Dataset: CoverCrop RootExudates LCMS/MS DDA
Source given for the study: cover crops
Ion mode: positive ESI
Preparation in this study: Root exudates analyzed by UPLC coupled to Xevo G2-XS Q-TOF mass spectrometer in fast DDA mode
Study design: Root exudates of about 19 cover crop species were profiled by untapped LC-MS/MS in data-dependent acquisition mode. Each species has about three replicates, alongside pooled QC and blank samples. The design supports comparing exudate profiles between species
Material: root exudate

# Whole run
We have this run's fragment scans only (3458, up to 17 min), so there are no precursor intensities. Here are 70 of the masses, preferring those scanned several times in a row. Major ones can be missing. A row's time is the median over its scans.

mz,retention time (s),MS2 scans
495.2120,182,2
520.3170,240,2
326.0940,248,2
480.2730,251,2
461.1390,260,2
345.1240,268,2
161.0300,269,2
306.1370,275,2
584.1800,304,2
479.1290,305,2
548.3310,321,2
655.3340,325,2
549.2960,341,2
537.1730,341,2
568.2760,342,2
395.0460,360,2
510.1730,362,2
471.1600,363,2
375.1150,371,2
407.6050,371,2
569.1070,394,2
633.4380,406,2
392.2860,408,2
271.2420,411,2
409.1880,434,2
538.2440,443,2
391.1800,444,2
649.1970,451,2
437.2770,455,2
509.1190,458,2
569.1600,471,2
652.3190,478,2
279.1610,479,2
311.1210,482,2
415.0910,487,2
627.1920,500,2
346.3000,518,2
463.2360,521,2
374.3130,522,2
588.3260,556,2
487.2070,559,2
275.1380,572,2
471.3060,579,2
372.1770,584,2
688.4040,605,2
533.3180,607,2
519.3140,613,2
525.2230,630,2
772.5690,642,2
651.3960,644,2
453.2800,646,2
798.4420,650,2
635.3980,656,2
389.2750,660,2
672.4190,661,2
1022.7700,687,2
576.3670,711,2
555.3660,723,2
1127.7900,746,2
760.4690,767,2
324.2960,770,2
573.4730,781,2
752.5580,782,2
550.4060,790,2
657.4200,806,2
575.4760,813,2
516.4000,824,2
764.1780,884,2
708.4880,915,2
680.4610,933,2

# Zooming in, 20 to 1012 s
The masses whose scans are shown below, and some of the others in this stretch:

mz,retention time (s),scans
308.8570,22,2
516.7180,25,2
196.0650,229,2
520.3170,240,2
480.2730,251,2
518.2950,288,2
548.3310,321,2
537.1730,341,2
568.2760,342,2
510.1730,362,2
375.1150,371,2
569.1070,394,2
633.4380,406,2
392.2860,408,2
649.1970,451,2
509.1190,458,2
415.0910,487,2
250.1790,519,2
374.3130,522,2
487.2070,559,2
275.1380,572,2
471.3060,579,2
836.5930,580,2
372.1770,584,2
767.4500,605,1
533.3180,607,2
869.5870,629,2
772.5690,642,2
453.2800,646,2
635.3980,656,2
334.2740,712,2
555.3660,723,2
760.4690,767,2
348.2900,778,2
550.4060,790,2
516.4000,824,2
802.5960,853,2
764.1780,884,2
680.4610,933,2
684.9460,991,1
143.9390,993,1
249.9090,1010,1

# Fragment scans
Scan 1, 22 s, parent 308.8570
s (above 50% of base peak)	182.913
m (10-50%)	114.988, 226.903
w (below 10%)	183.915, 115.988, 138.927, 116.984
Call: Reads as inorganic or metal-containing ion. Confidence 0.80.

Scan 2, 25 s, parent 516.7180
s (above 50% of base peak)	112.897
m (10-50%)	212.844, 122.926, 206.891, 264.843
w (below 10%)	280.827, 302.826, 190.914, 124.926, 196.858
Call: Reads as inorganic or metal-containing ion. Confidence 0.65.

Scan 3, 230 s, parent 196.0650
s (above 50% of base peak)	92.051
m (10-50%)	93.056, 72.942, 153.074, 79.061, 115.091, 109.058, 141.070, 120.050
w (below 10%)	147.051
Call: Tentative composition C7H10N5S+. A better scan would help confirm this.

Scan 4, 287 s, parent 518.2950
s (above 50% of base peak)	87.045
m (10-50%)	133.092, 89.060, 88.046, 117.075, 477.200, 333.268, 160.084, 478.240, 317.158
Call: Tentative composition C25H44NO10+. The call may need more than this one scan.

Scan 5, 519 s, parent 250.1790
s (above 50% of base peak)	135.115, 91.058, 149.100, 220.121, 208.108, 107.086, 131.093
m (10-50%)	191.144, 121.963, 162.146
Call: Assigned ions: 191.144 C13H19O+, 135.115 C10H15+, 107.086 C8H11+. Tentative composition C15H24NO2+.

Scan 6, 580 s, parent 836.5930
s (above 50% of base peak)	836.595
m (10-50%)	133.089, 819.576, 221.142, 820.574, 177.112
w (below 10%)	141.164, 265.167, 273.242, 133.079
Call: Composition C40H86NO16+; not identified further. Confidence 0.95. Class: Organooxygen compounds.

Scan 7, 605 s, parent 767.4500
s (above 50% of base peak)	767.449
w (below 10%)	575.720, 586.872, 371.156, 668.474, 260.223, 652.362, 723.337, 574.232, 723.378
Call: Tentative composition C36H72KO14+. This ion alone may not settle the call.

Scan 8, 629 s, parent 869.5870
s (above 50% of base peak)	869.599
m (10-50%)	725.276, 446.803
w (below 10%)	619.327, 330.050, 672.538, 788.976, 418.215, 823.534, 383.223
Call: Tentative composition C42H86NaO16+. This ion alone may not settle the call.

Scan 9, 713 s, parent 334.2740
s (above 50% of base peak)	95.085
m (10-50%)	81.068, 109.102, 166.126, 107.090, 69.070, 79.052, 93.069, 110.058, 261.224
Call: Fragments: 109.102 C8H13+, 95.085 C7H11+. Composition C21H36NO2+; not identified further. Confidence 0.97.

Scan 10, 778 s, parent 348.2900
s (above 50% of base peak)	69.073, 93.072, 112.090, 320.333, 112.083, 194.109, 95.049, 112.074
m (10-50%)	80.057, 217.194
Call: Tentative composition C22H38NO2+.

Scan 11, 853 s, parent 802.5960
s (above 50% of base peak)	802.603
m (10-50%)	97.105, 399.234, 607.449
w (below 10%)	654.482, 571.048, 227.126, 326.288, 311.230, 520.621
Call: Tentative composition C44H85NO9P+.

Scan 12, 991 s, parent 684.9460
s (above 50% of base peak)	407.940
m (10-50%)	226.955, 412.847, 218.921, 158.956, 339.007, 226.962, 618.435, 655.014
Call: Reads as inorganic or metal-containing ion. Confidence 0.65.

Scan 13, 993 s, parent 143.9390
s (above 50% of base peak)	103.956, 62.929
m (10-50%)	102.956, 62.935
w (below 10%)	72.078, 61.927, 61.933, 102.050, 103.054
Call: Reads as inorganic or metal-containing ion. Confidence 0.65.

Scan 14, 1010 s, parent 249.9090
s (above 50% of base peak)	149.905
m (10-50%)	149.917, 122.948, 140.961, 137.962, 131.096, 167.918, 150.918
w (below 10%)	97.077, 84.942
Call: Reads as inorganic or metal-containing ion. Confidence 0.65.

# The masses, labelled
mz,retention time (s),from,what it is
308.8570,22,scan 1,probably an inorganic or metal-containing ion
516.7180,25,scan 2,probably an inorganic or metal-containing ion
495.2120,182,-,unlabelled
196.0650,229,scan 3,tentatively C7H10N5S+
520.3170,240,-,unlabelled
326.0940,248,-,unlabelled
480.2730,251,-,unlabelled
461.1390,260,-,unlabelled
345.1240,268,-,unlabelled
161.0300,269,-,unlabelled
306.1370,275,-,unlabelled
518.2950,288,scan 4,tentatively C25H44NO10+
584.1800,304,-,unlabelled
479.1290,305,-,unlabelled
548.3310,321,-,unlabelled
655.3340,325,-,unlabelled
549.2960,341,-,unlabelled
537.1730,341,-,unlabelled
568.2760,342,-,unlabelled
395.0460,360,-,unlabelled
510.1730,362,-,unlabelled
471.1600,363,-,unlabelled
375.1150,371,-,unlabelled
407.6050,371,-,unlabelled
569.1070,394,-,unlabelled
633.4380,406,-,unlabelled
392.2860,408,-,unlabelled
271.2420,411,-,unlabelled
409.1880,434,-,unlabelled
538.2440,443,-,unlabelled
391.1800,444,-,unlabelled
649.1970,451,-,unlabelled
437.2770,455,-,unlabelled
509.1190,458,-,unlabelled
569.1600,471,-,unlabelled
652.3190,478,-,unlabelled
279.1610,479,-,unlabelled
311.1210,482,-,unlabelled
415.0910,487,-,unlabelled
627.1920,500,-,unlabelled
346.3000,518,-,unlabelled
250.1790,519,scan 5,tentatively C15H24NO2+
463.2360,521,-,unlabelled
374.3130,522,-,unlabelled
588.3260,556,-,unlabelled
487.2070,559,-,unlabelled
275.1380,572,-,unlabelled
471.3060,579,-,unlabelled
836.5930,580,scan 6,C40H86NO16+
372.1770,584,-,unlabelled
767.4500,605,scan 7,tentatively C36H72KO14+
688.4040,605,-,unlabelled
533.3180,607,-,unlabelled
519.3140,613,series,"probably an ethoxylated polymer, one of a series with steps of C2H4O"
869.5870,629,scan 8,tentatively C42H86NaO16+
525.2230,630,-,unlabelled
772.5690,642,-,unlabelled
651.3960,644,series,"probably an ethoxylated polymer, one of a series with steps of C2H4O"
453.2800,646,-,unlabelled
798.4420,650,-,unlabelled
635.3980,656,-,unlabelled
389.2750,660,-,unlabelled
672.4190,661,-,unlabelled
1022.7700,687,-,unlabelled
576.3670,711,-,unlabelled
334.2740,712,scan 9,C21H36NO2+
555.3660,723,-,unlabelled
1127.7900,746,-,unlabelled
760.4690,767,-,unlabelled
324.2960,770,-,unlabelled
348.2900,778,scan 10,tentatively C22H38NO2+
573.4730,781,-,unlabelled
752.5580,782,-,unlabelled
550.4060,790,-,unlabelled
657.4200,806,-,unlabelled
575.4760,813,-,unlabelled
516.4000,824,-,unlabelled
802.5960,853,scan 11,tentatively C44H85NO9P+
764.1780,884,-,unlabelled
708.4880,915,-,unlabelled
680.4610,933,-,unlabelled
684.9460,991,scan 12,probably an inorganic or metal-containing ion
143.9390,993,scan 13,probably an inorganic or metal-containing ion
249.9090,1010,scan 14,probably an inorganic or metal-containing ion